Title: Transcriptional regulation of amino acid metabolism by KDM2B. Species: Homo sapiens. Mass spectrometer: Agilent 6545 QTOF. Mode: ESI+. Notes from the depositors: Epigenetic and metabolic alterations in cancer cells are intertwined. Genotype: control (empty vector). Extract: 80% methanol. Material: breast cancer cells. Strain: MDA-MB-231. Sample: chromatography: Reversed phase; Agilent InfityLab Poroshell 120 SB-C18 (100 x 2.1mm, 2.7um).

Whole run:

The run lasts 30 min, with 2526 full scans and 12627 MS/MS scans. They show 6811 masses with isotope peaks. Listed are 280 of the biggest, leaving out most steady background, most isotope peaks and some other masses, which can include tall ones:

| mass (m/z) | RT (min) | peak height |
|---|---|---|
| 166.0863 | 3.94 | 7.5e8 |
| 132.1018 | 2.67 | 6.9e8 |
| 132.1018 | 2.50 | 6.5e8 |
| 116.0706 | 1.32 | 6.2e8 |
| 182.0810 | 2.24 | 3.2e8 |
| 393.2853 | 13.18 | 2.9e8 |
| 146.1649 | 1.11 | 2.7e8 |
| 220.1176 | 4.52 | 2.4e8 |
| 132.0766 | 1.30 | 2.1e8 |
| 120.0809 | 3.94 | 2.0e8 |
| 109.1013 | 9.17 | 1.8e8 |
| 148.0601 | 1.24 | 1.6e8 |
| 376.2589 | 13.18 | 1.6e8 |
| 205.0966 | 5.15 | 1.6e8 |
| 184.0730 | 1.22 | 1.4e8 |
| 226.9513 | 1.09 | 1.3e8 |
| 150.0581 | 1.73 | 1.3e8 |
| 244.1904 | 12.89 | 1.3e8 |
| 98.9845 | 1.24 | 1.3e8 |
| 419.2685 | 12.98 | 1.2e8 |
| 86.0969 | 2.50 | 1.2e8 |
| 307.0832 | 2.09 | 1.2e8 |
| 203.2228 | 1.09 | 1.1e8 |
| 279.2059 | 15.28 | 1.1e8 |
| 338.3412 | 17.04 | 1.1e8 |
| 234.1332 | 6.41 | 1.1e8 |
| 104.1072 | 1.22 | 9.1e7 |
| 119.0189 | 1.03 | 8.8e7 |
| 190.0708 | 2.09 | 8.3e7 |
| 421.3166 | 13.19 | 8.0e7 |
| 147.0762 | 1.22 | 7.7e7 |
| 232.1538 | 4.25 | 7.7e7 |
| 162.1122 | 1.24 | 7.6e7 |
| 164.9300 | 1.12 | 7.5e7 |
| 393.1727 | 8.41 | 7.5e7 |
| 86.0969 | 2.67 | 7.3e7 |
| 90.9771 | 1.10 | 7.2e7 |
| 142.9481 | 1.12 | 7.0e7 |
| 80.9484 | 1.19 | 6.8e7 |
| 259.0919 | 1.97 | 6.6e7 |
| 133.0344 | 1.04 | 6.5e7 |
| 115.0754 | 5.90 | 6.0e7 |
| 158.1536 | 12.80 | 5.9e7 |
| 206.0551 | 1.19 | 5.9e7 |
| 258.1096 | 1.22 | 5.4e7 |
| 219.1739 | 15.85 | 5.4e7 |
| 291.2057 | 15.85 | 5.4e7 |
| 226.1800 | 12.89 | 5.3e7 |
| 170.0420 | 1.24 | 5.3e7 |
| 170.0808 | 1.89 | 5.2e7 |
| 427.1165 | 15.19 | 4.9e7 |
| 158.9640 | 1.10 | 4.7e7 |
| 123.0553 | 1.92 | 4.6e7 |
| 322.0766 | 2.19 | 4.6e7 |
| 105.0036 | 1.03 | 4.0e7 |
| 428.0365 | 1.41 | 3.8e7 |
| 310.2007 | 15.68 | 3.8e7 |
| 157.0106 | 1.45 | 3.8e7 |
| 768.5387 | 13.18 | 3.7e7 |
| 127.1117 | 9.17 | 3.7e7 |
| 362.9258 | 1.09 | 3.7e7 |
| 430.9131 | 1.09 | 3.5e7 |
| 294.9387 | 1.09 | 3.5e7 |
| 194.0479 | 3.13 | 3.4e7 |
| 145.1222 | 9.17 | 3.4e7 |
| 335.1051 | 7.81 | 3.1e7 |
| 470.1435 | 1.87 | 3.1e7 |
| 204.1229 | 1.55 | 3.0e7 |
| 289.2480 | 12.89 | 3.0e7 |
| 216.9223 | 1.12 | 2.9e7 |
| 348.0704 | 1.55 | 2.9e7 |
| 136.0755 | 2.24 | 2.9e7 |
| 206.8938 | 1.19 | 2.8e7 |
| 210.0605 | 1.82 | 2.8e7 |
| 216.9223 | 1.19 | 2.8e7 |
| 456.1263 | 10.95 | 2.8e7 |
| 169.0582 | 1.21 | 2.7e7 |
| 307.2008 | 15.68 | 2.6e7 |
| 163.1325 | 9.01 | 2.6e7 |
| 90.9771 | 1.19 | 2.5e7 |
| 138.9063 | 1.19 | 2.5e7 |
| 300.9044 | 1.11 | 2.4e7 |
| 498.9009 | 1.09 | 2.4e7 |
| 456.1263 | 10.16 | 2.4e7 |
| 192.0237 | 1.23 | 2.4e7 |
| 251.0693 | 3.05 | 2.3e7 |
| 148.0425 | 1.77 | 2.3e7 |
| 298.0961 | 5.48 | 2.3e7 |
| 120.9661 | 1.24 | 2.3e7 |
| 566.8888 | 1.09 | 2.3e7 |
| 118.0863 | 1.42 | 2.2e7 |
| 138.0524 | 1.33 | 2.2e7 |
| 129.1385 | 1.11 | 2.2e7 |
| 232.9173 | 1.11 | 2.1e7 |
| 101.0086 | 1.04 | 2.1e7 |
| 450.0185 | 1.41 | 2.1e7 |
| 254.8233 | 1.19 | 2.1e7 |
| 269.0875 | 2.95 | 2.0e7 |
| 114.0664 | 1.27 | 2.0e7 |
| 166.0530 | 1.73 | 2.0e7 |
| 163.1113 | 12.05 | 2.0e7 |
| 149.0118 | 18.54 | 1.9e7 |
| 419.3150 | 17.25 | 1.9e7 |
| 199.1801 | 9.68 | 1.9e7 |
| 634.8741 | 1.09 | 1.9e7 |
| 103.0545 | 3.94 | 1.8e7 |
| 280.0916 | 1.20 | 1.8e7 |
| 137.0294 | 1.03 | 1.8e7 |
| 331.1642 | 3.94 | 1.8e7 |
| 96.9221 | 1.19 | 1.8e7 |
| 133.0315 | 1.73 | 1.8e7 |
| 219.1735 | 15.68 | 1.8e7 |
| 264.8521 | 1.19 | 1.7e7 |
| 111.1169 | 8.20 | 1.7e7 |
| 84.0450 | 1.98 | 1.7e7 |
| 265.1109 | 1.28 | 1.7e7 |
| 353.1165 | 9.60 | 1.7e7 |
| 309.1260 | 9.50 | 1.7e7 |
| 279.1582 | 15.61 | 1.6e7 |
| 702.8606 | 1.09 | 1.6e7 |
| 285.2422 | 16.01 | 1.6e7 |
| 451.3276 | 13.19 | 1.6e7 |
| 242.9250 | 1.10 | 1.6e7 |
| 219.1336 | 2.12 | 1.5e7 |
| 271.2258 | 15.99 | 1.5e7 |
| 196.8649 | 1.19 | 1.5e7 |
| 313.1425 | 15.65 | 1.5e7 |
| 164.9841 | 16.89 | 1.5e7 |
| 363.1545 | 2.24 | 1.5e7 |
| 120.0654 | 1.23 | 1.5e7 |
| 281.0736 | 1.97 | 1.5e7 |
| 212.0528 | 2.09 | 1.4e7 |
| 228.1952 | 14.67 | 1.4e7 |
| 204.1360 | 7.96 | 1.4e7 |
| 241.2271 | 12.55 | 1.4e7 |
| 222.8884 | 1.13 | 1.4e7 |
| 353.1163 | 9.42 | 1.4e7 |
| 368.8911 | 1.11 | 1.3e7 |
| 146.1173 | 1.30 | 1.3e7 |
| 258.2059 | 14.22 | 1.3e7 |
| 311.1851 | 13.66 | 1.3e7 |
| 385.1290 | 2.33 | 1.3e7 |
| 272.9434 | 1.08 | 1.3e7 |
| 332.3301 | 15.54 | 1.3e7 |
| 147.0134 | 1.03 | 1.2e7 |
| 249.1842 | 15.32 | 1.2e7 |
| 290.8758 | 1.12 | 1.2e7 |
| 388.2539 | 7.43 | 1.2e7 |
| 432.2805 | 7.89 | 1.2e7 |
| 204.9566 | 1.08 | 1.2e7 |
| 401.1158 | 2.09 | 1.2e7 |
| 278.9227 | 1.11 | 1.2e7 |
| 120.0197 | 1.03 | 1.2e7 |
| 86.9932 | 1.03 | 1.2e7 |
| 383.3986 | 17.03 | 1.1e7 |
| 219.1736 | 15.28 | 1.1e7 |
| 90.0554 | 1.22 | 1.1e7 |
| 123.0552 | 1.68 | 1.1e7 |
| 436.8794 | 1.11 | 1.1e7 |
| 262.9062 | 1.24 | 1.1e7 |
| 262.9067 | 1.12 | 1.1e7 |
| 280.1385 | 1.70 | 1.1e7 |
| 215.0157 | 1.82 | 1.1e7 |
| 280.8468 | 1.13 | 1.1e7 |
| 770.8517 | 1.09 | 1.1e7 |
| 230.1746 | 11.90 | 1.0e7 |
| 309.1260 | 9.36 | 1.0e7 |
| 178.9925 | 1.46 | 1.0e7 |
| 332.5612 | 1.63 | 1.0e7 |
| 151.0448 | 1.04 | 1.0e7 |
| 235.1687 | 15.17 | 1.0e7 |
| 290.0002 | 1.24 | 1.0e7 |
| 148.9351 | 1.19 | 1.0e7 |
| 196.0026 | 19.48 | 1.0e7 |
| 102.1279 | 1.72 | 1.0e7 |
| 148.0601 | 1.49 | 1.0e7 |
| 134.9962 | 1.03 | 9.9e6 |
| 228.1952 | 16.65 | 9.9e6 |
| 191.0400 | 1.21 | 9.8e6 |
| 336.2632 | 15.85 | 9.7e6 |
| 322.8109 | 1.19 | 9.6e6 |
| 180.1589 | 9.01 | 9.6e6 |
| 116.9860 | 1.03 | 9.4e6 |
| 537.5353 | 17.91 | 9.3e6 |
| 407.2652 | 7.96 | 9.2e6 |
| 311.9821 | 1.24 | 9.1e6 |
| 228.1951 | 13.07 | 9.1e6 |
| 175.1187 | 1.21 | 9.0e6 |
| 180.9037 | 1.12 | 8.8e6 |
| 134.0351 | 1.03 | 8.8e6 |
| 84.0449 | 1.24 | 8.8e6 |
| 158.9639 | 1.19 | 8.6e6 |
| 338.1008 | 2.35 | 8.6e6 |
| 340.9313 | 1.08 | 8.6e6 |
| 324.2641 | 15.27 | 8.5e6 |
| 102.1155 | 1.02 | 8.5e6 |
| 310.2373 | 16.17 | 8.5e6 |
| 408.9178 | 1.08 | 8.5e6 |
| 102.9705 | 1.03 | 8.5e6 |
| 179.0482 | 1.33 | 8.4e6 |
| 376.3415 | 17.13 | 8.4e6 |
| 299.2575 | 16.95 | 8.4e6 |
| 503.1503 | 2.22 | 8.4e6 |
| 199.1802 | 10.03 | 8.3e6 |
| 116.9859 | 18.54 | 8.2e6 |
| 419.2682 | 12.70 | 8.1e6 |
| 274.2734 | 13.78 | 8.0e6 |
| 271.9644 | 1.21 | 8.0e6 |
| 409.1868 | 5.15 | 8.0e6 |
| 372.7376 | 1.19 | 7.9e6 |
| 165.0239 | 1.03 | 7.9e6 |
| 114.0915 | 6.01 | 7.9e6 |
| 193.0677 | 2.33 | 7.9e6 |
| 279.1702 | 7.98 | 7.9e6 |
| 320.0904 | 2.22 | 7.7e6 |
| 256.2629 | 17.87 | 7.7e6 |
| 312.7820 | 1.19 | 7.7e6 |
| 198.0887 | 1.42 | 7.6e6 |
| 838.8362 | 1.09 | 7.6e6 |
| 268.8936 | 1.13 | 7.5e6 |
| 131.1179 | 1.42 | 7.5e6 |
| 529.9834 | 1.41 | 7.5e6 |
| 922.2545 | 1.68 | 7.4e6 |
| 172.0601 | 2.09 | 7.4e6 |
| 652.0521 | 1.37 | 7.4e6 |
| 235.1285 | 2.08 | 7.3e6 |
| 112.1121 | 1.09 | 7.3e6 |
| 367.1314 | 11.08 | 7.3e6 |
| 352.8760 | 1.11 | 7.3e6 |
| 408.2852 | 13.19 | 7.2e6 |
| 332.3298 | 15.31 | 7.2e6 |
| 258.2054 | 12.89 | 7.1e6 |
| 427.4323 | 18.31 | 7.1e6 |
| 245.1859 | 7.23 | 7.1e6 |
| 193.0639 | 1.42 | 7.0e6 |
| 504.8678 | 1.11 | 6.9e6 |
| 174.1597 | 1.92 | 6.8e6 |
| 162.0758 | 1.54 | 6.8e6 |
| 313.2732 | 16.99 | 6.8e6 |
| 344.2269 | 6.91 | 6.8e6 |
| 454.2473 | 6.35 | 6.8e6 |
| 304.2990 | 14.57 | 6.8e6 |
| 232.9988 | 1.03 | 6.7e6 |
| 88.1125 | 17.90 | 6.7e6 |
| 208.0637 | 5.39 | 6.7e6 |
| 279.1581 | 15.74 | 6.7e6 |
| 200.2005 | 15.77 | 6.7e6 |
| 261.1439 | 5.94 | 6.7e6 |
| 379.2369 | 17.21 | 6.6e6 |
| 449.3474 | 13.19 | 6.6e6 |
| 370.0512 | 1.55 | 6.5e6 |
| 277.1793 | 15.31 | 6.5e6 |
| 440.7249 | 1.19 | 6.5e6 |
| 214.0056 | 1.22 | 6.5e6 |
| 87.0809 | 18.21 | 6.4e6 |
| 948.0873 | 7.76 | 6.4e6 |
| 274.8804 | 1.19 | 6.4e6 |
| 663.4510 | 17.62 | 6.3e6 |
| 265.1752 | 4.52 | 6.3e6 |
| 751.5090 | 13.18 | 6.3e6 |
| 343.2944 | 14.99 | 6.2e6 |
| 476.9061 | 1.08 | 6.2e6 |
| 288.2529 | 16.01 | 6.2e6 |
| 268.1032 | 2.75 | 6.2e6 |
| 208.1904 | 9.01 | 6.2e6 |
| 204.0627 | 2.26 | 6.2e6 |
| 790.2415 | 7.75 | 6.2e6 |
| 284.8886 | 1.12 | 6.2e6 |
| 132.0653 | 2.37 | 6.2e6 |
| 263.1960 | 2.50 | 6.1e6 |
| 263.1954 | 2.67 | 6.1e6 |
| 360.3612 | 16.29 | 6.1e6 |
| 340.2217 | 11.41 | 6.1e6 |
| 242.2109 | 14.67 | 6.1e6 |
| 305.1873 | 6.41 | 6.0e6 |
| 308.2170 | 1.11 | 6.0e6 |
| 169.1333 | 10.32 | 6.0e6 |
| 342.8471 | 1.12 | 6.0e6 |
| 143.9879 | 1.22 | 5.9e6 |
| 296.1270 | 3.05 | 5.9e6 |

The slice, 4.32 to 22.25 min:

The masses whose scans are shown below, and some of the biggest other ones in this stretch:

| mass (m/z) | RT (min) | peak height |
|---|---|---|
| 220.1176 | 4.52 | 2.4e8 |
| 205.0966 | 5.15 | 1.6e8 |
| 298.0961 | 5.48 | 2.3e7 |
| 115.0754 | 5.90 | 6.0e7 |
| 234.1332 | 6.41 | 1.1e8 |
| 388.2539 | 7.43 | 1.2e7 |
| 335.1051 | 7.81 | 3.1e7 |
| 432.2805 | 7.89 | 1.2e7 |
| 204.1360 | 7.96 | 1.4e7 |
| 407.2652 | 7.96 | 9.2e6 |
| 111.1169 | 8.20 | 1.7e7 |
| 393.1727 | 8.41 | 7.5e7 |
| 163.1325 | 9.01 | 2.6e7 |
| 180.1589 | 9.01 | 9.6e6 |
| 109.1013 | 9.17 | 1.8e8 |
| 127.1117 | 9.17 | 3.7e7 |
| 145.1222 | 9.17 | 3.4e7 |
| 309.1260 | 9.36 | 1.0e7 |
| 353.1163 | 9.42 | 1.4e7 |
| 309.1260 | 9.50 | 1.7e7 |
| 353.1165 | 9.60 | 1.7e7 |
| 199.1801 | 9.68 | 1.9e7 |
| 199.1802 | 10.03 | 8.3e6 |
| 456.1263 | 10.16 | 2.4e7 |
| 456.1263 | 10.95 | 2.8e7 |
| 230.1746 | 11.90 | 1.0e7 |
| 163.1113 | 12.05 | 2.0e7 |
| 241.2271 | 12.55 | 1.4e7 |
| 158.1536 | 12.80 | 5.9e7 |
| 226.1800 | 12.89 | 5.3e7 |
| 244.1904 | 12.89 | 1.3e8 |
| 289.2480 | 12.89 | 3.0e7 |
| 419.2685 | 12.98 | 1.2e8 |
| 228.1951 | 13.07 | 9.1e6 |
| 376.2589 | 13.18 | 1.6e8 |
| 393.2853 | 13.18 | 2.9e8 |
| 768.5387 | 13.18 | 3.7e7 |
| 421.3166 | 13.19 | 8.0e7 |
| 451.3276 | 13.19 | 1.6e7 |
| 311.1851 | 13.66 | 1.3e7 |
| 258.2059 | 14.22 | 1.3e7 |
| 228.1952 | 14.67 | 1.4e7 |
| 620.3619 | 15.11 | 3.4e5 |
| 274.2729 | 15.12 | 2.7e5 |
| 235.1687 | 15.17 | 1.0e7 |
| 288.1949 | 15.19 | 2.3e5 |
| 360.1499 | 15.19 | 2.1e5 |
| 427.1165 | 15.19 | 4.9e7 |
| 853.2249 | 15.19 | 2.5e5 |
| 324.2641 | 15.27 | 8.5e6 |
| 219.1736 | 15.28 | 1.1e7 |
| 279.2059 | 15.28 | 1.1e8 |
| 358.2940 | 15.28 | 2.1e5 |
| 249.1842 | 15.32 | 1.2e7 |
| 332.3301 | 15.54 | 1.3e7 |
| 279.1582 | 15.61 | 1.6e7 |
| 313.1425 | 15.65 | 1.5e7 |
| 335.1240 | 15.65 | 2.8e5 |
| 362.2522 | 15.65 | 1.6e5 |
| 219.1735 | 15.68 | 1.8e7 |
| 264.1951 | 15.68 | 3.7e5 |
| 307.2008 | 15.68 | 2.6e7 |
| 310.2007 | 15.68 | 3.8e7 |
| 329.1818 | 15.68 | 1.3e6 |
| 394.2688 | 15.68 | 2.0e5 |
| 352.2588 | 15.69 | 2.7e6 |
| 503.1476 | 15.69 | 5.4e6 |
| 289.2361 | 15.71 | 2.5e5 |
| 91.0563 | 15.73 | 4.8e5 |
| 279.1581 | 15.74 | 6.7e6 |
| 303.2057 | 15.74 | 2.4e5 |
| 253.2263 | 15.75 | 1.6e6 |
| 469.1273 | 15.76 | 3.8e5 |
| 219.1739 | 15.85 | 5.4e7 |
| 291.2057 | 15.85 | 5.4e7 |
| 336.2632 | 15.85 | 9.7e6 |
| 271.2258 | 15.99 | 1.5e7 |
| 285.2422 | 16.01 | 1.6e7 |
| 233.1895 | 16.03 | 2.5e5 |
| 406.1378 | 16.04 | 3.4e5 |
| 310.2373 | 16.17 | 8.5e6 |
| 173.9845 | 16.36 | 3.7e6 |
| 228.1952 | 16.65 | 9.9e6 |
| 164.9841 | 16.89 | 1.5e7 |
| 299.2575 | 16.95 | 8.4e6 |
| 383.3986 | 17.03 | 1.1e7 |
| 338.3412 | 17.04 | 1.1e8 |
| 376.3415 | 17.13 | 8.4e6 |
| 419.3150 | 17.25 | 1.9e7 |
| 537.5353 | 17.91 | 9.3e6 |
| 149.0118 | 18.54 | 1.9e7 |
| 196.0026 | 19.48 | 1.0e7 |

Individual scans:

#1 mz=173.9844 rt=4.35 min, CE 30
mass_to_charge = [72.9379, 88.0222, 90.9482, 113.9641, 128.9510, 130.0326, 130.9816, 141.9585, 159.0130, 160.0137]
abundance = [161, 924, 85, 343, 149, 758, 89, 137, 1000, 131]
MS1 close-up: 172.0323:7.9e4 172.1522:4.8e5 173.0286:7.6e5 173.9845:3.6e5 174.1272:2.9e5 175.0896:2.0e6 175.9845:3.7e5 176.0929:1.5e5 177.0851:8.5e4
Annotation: Reads as inorganic or metal-containing ion. Estimated probability 0.80.

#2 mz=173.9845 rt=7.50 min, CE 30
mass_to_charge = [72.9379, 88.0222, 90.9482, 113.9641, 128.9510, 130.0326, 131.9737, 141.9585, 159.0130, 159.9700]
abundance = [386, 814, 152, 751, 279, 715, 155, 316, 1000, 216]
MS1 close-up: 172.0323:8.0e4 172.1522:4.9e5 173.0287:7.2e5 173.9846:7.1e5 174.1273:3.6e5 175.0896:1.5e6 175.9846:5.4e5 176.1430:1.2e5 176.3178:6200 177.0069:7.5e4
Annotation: Reads as inorganic or metal-containing ion. Estimated probability 0.80.

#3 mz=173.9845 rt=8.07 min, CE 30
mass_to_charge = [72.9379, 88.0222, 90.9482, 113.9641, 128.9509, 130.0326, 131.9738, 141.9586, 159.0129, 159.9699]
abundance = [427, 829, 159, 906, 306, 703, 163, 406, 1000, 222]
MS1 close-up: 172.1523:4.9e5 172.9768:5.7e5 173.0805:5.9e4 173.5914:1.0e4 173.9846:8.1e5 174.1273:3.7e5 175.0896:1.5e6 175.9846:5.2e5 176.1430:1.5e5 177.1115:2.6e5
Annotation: Reads as inorganic or metal-containing ion. Estimated probability 0.80.

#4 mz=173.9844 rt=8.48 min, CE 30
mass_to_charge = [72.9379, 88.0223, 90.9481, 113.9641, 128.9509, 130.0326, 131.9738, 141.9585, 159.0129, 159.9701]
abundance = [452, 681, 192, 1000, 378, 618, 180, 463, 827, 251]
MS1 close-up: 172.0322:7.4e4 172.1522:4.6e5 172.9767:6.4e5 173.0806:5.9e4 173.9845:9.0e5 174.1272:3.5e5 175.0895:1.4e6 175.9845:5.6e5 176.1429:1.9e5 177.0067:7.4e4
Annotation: Reads as inorganic or metal-containing ion. Estimated probability 0.80.

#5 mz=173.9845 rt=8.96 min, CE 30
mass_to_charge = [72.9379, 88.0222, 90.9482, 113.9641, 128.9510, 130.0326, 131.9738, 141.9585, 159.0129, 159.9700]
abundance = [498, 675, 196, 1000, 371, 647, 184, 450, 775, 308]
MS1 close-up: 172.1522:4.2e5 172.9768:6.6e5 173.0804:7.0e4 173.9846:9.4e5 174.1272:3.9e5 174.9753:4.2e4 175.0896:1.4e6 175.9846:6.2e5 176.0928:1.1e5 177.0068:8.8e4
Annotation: Reads as inorganic or metal-containing ion. Estimated probability 0.80.

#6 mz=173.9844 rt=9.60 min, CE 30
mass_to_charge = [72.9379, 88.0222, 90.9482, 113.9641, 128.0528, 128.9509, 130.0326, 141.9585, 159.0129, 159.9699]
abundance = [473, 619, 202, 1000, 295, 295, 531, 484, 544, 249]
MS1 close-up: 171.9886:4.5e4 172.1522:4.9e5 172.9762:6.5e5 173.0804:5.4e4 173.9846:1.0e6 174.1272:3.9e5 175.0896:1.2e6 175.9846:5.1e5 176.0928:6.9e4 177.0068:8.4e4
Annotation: Reads as inorganic or metal-containing ion. Estimated probability 0.80.

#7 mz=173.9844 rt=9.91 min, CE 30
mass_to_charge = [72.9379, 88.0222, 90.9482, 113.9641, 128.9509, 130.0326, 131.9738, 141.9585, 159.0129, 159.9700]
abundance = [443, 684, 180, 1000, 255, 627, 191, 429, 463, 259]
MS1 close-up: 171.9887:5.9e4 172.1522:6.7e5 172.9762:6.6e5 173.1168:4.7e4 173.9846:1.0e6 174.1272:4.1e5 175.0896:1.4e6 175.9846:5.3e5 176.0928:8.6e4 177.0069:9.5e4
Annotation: Reads as inorganic or metal-containing ion. Estimated probability 0.80.

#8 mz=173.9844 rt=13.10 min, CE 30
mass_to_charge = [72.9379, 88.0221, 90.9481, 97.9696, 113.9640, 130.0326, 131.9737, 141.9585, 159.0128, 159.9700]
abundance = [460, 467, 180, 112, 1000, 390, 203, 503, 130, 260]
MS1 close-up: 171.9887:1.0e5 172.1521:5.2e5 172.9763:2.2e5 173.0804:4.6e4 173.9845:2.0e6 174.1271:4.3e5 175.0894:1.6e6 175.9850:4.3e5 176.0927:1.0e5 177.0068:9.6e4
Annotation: Reads as inorganic or metal-containing ion. Estimated probability 0.80.

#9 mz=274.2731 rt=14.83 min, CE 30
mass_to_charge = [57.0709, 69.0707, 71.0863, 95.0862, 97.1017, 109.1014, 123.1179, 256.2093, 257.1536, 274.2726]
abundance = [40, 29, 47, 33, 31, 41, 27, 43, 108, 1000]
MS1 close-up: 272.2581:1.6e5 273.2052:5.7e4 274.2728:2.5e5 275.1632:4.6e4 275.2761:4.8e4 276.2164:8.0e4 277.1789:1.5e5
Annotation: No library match. Formula: undetermined. Low-mass fragments fit 71.0863 C5H11+, 69.0707 C5H9+.

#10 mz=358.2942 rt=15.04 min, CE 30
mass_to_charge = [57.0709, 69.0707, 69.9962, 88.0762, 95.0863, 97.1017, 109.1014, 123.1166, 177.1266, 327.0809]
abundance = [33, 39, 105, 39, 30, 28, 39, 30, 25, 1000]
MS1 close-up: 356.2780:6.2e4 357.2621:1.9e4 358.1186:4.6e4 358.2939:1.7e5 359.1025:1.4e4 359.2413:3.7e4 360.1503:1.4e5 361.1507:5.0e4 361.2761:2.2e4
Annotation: Ion C20H40NO4+, likely [M+NH4]+ of C20H36O4; structure open. Some main peaks are unassigned, so the spectrum may be mixed.

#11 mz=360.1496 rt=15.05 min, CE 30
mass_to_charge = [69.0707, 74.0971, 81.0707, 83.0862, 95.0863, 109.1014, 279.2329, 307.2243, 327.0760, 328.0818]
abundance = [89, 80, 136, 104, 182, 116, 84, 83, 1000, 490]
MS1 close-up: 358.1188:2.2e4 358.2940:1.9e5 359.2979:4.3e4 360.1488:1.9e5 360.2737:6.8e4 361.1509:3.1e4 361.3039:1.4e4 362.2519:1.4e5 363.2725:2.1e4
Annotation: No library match. Formula: undetermined. Low-mass fragments fit 109.1014 C8H13+, 95.0863 C7H11+, 83.0862 C6H11+, 81.0707 C6H9+, 74.0971 C4H12N+, 69.0707 C5H9+.

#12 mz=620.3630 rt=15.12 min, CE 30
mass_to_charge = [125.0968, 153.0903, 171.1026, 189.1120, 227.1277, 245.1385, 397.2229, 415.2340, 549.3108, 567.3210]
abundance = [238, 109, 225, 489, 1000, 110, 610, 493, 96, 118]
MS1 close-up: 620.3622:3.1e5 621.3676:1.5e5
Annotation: Best ion formula, uncertain: C30H54NO12+.
Fragment ions:
- 415.2340 C21H35O8+
- 397.2229 C21H33O7+
- 245.1385 C12H21O5+
- 227.1277 C12H19O4+
- 189.1120 C9H17O4+
- 171.1026 C9H15O3+
- 125.0968 C8H13O+

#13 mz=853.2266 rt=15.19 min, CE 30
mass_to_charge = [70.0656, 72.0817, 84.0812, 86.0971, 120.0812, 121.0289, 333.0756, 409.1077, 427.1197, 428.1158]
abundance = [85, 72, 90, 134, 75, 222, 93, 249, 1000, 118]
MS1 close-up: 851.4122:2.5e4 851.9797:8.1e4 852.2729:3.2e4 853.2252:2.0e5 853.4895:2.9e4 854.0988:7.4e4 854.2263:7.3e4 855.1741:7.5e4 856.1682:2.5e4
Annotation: The ion at 427.1197 would be the monomer if this is a proton-bound dimer. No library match. Formula: undetermined. Low-mass fragments fit 120.0812 C8H10N+, 86.0971 C5H12N+, 84.0812 C5H10N+, 70.0656 C4H8N+.

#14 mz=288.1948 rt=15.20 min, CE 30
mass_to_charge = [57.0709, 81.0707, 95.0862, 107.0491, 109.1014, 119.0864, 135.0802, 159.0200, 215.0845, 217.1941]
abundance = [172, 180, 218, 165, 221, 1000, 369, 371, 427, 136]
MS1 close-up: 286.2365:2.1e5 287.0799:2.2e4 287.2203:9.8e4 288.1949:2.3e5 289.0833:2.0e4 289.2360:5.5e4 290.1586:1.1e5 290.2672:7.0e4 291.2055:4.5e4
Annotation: Ion C18H26NO2+, likely [M+NH4]+ of C18H22O2; structure open. Estimated probability 0.79.
Fragment ions:
- 135.0802 C9H11O+
- 119.0864 C9H11+
- 109.1014 C8H13+
- 107.0491 C7H7O+
- 95.0862 C7H11+
- 81.0707 C6H9+
- 57.0709 C4H9+

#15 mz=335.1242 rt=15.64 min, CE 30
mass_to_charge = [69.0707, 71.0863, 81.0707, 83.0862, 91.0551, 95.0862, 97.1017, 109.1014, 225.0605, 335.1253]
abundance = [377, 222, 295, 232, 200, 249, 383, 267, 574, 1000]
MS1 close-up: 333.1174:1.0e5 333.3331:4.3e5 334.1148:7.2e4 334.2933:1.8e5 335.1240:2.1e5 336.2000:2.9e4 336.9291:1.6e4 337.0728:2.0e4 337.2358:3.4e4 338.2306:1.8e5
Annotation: Composition C19H20NaO4+; not identified further. Estimated probability 0.98. Class: Benzene and substituted derivatives. This ion alone may not settle the call.
Fragment ions:
- 335.1253 C19H20NaO4+ precursor
- 109.1014 C8H13+
- 97.1017 C7H13+
- 95.0862 C7H11+
- 91.0551 C7H7+
- 83.0862 C6H11+
- 81.0707 C6H9+
- 71.0863 C5H11+
- 69.0707 C5H9+

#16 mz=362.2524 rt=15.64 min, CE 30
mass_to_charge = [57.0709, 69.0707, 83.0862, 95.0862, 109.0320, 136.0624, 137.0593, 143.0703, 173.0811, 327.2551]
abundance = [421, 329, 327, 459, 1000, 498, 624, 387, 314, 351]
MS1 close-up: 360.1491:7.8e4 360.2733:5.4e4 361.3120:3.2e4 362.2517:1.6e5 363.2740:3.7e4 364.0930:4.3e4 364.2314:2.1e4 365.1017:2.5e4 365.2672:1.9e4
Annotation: Best ion formula, uncertain: C18H36NO6+. The call may need more than this one scan. Estimated probability 0.67.
Fragment ions:
- 173.0811 C8H13O4+
- 143.0703 C7H11O3+
- 137.0593 C8H9O2+
- 95.0862 C7H11+
- 83.0862 C6H11+
- 69.0707 C5H9+
- 57.0709 C4H9+

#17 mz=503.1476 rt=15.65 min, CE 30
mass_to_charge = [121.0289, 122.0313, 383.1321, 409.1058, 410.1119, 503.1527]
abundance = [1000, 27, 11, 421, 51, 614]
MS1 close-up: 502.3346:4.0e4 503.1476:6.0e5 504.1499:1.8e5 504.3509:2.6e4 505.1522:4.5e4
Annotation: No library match. Candidate ion formulas, none certain: C24H27N2O8S+ 0.08.

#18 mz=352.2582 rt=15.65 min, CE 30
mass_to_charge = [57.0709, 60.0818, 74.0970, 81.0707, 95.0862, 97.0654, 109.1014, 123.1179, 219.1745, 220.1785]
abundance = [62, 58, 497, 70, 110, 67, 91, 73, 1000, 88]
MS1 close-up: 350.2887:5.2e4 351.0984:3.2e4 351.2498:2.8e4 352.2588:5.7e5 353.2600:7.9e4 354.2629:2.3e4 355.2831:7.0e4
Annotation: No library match. Candidate ion formulas, none certain: C19H34N3O3+ 0.74. If right, neutral C19H33N3O3, [M+H]+. If C19H34N3O3+: fragment formulas: 219.1745 C15H23O+, 123.1179 C9H15+, 109.1014 C8H13+, 97.0654 C6H9O+, 95.0862 C7H11+, 81.0707 C6H9+, 74.0970 C4H12N+, 60.0818 C3H10N+, 57.0709 C4H9+.

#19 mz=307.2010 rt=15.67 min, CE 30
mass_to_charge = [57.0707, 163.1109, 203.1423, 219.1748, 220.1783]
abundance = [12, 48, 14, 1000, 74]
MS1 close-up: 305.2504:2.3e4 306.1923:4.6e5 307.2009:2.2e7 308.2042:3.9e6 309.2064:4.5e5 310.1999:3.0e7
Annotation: Ion C17H27N2O3+, likely [M+H]+ of C17H26N2O3; structure open. This ion alone may not settle the call. Estimated probability 0.73.
Fragment ions:
- 219.1748 C15H23O+ loss of C2H4N2O2

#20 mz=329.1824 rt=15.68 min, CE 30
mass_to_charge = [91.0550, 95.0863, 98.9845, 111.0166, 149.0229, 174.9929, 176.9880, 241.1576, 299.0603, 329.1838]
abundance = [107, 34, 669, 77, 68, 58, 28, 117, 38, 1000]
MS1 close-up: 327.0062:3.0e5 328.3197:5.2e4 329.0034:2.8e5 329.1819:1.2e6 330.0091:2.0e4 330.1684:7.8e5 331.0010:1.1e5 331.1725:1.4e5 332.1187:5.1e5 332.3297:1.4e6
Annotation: Comes out with scan 19, and the two masses fit one molecule, C17H26N2O3, as [M+H]+ there and [M+Na]+ here. So this ion is probably C17H26N2NaO3+.
Fragment ions:
- 329.1838 C17H26N2NaO3+ precursor
- 241.1576 C15H22NaO+ loss of C2H4N2O2
- 149.0229 C8H5O3+
- 111.0166 C2H4N2NaO2+
- 95.0863 C7H11+
- 91.0550 C7H7+

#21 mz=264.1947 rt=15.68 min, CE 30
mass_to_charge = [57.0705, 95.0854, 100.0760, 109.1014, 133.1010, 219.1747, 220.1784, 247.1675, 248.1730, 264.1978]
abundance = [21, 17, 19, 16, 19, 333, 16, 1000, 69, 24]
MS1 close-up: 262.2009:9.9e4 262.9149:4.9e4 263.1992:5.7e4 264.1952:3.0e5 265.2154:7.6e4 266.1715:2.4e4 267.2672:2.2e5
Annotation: Best ion formula, uncertain: C16H26NO2+.

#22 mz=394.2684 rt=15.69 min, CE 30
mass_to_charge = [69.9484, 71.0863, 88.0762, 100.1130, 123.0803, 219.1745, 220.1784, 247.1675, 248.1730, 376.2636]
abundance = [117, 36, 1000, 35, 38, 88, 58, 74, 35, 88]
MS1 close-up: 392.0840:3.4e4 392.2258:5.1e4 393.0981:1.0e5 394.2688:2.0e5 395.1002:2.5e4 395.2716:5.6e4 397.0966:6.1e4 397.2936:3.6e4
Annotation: Best ion formula, uncertain: C21H36N3O4+. Estimated probability 0.51.
Fragment ions:
- 219.1745 C15H23O+
- 88.0762 C4H10NO+

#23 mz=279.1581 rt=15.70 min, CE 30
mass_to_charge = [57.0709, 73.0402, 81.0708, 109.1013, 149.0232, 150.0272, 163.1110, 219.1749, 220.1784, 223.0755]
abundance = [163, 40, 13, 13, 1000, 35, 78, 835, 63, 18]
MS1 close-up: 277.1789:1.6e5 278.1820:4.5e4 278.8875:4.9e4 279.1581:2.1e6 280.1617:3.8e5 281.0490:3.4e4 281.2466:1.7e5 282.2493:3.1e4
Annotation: Tentatively Diisobutyl phthalate, CC(C)COC(=O)c1ccccc1C(=O)OCC(C)C or a related isomer (C16H22O4, [M+H]+). Estimated probability 0.57.
Fragment ions:
- 149.0232 C8H5O3+
- 57.0709 C4H9+

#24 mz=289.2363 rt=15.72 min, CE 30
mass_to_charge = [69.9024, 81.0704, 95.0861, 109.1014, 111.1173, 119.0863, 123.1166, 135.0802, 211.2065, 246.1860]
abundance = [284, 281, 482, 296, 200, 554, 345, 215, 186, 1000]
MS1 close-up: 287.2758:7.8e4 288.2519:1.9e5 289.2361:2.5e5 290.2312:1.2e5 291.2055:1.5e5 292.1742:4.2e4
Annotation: Ion C16H33O4+, likely [M+H]+ of C16H32O4; structure open. Estimated probability 0.91.
Fragment ions:
- 211.2065 C14H27O+ loss of C2H6O3
- 135.0802 C9H11O+
- 123.1166 C9H15+
- 119.0863 C9H11+
- 111.1173 C8H15+
- 109.1014 C8H13+
- 95.0861 C7H11+
- 81.0704 C6H9+

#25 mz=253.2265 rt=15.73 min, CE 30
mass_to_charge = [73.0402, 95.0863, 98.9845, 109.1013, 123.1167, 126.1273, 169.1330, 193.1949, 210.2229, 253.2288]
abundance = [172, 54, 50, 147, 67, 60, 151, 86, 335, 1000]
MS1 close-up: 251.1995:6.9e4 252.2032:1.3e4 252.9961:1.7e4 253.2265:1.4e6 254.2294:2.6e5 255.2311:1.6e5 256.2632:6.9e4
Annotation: Best ion formula, uncertain: C15H29N2O+. This ion alone may not settle the call. Estimated probability 0.72.
Fragment ions:
- 253.2288 C15H29N2O+ precursor
- 210.2229 C14H28N+ loss of HNCO
- 193.1949 C14H25+ loss of CH4N2O
- 126.1273 C8H16N+
- 123.1167 C9H15+
- 109.1013 C8H13+
- 95.0863 C7H11+
- 73.0402 C2H5N2O+

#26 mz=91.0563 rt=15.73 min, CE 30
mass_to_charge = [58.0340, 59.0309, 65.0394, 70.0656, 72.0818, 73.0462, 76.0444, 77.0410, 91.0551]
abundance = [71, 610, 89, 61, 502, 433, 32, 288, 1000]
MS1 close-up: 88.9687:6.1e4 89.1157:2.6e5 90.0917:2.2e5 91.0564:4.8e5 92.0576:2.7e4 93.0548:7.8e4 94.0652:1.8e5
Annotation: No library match. Formula: undetermined. Mass differences fit H2O to 73.0462, CH4O to 59.0309.

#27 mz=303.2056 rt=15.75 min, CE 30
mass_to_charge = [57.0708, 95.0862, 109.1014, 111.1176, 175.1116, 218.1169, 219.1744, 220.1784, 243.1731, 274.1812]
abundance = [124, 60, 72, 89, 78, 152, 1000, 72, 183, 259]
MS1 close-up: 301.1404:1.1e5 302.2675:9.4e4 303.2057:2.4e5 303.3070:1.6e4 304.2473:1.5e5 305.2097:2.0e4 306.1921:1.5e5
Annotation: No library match. Candidate ion formulas, none certain: C18H27N2O2+ 0.31. Low-mass fragments fit 111.1176 C8H15+, 109.1014 C8H13+, 95.0862 C7H11+.

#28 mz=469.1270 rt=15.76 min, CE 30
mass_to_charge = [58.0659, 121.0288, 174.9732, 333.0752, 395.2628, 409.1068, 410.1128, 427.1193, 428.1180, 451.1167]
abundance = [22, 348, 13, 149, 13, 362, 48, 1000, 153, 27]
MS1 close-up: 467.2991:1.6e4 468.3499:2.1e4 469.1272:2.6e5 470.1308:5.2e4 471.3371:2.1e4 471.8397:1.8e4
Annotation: Ion C28H21O7+, likely [M+H]+ of C28H20O7; structure open. Estimated probability 0.75.
Fragment ions:
- 427.1193 C26H19O6+ loss of C2H2O
- 121.0288 C7H5O2+

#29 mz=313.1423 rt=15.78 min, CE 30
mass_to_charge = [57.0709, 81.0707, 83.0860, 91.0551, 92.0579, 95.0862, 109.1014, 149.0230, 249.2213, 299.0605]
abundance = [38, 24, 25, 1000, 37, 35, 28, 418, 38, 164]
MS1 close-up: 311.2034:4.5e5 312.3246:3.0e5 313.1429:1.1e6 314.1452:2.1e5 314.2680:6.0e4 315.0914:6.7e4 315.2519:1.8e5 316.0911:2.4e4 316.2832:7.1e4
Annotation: [M+H]+ of C19H20O4: Benzyl butyl phthalate, CCCCOC(=O)c1ccccc1C(=O)OCc1ccccc1, or an isomer much like it. Estimated probability 0.91. Class: Benzene and substituted derivatives.
Fragment ions:
- 149.0230 C8H5O3+
- 91.0551 C7H7+

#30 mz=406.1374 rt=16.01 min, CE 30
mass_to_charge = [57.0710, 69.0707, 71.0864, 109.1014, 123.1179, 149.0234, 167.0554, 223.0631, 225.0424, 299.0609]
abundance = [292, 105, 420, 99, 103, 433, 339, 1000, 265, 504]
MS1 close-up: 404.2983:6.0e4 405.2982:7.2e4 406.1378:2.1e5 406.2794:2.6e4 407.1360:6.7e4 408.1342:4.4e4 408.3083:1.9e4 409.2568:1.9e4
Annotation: Reads as siloxane background ion. Estimated probability 0.95.

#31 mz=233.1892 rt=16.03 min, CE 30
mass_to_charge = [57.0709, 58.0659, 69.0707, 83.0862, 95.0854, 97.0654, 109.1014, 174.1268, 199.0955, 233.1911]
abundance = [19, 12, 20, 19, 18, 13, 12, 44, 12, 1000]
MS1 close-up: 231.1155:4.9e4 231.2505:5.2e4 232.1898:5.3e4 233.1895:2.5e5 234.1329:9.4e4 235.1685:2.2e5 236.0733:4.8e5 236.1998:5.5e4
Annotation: Best ion formula, uncertain: C16H25O+. Estimated probability 0.72.
Ranked candidates for C16H24O [M+H]+:
- 0.11 1-phenyldecan-1-one, CCCCCCCCCC(=O)c1ccccc1
- 0.03 CCC(C)=CC=C(C)OC1=CC(C)=C(C)CC1
- 0.03 2,2,3,3-tetramethyltricyclo[4.3.3.01,6]dodec-8-en-7-one, CC1(C)CCC23CCCC2(C=CC3=O)C1(C)C
- 0.83 none of these
Fragment ions:
- 233.1911 C16H25O+ precursor
- 109.1014 C8H13+
- 97.0654 C6H9O+
- 95.0854 C7H11+
- 83.0862 C6H11+
- 69.0707 C5H9+
- 57.0709 C4H9+

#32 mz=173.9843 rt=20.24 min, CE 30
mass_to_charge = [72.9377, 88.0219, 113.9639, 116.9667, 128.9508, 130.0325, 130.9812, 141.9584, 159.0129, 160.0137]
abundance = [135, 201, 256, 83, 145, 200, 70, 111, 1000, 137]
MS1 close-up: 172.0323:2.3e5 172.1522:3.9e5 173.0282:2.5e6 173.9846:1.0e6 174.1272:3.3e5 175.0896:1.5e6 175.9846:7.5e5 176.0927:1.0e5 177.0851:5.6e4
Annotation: Reads as inorganic or metal-containing ion. Estimated probability 0.80.

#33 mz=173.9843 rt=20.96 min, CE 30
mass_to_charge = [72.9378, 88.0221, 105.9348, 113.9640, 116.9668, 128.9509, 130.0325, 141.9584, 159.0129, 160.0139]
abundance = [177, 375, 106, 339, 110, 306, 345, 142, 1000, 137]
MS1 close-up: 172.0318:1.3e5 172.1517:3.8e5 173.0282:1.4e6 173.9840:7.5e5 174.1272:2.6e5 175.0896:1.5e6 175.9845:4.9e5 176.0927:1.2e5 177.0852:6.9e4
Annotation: Reads as inorganic or metal-containing ion. Estimated probability 0.80.

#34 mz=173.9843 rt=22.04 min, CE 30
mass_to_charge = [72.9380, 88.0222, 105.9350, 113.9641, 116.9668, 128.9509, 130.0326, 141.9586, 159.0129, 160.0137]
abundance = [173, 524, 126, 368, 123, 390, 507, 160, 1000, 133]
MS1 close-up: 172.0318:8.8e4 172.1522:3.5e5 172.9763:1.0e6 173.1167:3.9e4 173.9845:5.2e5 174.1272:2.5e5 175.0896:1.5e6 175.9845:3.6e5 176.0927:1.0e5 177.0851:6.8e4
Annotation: Reads as inorganic or metal-containing ion. Estimated probability 0.80.

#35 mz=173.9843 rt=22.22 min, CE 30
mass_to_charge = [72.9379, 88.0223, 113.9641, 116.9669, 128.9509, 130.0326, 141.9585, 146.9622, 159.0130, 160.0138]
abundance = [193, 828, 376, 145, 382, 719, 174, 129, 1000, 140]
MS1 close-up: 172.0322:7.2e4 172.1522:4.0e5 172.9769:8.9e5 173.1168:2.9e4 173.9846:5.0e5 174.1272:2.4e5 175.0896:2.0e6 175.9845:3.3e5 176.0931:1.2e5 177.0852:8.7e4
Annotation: Reads as inorganic or metal-containing ion. Estimated probability 0.80.

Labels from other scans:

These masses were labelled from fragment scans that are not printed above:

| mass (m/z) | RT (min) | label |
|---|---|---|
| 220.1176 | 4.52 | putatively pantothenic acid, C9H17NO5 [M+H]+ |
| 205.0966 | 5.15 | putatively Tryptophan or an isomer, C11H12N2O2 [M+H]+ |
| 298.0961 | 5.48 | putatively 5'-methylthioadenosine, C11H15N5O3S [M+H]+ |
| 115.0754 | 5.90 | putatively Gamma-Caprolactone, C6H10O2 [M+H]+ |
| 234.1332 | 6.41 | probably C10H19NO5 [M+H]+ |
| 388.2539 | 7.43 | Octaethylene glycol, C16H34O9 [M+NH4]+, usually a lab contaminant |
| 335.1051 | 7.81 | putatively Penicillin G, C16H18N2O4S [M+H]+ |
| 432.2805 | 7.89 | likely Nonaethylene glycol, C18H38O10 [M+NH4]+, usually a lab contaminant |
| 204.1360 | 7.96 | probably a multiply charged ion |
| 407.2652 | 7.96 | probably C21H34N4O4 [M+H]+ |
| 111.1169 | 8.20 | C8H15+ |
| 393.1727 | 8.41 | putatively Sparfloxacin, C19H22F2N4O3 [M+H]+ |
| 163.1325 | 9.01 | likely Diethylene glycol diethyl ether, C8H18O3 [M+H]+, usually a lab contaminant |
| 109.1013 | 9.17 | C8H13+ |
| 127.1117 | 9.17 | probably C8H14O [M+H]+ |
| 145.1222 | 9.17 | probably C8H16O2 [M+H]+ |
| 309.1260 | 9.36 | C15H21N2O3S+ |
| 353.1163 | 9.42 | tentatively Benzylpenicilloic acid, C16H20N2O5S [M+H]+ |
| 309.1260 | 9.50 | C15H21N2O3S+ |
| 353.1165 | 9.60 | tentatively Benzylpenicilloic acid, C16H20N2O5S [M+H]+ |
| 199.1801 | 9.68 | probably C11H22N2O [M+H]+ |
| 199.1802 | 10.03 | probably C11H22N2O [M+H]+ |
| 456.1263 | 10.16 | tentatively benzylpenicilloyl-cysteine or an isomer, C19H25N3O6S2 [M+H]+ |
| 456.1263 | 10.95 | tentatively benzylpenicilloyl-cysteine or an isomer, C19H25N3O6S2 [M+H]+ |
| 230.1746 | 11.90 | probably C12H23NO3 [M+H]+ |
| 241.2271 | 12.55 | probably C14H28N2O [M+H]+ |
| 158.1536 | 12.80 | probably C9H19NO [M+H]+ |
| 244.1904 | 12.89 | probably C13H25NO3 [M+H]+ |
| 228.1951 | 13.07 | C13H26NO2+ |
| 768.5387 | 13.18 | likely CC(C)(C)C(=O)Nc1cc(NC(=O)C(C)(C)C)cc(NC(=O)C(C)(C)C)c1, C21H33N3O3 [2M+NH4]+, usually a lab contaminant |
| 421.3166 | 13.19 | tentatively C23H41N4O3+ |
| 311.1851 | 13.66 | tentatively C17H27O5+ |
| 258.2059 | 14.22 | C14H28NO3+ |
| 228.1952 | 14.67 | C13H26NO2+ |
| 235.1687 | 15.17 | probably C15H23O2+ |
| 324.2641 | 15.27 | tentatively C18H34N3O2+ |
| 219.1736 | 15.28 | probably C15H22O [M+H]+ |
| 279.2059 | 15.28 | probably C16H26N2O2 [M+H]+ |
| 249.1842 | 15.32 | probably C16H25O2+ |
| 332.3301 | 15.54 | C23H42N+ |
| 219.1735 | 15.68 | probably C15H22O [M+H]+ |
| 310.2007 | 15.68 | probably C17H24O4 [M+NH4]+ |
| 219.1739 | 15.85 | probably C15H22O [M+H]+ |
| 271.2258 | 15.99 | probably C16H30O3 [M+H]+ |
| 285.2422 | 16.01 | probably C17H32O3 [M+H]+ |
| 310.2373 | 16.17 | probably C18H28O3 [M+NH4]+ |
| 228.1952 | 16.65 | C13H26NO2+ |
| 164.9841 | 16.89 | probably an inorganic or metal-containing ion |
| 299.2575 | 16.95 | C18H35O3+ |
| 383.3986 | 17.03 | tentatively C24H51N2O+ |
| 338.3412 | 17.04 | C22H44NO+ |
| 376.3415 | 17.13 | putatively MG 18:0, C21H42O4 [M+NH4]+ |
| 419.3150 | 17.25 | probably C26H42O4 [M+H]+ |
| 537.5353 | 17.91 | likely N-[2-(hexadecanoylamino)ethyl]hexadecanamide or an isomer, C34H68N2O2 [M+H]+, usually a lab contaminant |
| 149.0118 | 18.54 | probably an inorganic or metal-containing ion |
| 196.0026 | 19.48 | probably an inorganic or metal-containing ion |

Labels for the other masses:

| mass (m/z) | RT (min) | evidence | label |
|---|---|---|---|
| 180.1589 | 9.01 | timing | probably [M+NH4]+ of the molecule that gives 163.1325 (likely Diethylene glycol diethyl ether), usually a lab contaminant |
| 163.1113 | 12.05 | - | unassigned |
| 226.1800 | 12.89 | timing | probably [M+H-H2O]+ of the molecule that gives 244.1904 (C13H25NO3) |
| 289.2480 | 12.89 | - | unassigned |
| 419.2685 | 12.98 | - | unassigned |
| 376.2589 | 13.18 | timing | probably [M+H]+ of the molecule that gives 768.5387 (C21H33N3O3), usually a lab contaminant |
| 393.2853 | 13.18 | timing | probably [M+NH4]+ of the molecule that gives 768.5387 (C21H33N3O3), usually a lab contaminant |
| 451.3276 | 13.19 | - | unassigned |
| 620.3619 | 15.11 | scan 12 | tentatively C30H54NO12+ |
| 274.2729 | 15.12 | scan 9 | unassigned |
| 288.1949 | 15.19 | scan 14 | probably C18H22O2 [M+NH4]+ |
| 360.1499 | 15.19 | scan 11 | unassigned |
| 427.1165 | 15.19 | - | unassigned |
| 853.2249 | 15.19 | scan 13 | unassigned |
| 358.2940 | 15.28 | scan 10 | probably C20H36O4 [M+NH4]+ (the spectrum may be mixed) |
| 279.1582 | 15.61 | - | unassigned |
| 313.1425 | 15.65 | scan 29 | Benzyl butyl phthalate or an isomer, C19H20O4 [M+H]+, usually a lab contaminant |
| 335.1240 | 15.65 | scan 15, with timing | probably [M+Na]+ of the molecule that gives 313.1425 (Benzyl butyl phthalate or an isomer), usually a lab contaminant |
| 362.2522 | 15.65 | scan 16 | tentatively C18H36NO6+ |
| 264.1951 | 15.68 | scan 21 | tentatively C16H26NO2+ |
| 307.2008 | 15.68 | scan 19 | probably C17H26N2O3 [M+H]+ |
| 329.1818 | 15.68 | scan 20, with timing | probably [M+Na]+ of the molecule that gives 307.2008 (C17H26N2O3) |
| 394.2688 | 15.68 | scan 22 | tentatively C21H36N3O4+ |
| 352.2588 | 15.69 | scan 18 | unassigned |
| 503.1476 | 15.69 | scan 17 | unassigned |
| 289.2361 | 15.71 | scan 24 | probably C16H32O4 [M+H]+ |
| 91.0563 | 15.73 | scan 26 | unassigned |
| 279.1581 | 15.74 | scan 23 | tentatively Diisobutyl phthalate or an isomer, C16H22O4 [M+H]+, usually a lab contaminant |
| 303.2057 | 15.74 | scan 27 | unassigned |
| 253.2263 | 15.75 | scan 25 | tentatively C15H29N2O+ |
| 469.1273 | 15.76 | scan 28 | probably C28H20O7 [M+H]+ |
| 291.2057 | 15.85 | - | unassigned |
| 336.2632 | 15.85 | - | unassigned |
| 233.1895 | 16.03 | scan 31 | tentatively C16H25O+ |
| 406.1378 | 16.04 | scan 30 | probably a siloxane background ion |
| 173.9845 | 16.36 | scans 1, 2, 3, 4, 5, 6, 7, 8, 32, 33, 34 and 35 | probably an inorganic or metal-containing ion |

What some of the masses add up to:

- At 9.01 min, 2 masses probably come from one molecule, likely Diethylene glycol diethyl ether (C8H18O3), usually a lab contaminant: 163.1325 [M+H]+ and 180.1589 [M+NH4]+.
- At 12.89 min, 2 masses probably come from one molecule, C13H25NO3: 244.1904 [M+H]+ and 226.1800 [M+H-H2O]+.
- At 13.18 min, 3 masses probably come from one molecule, likely CC(C)(C)C(=O)Nc1cc(NC(=O)C(C)(C)C)cc(NC(=O)C(C)(C)C)c1 (C21H33N3O3), usually a lab contaminant: 768.5387 [2M+NH4]+, 376.2589 [M+H]+ and 393.2853 [M+NH4]+.
- At 15.65 min, 2 masses probably come from one molecule, Benzyl butyl phthalate or an isomer (C19H20O4), usually a lab contaminant: 313.1425 [M+H]+ and 335.1240 [M+Na]+.
- At 15.68 min, 2 masses probably come from one molecule, C17H26N2O3: 307.2008 [M+H]+ and 329.1818 [M+Na]+.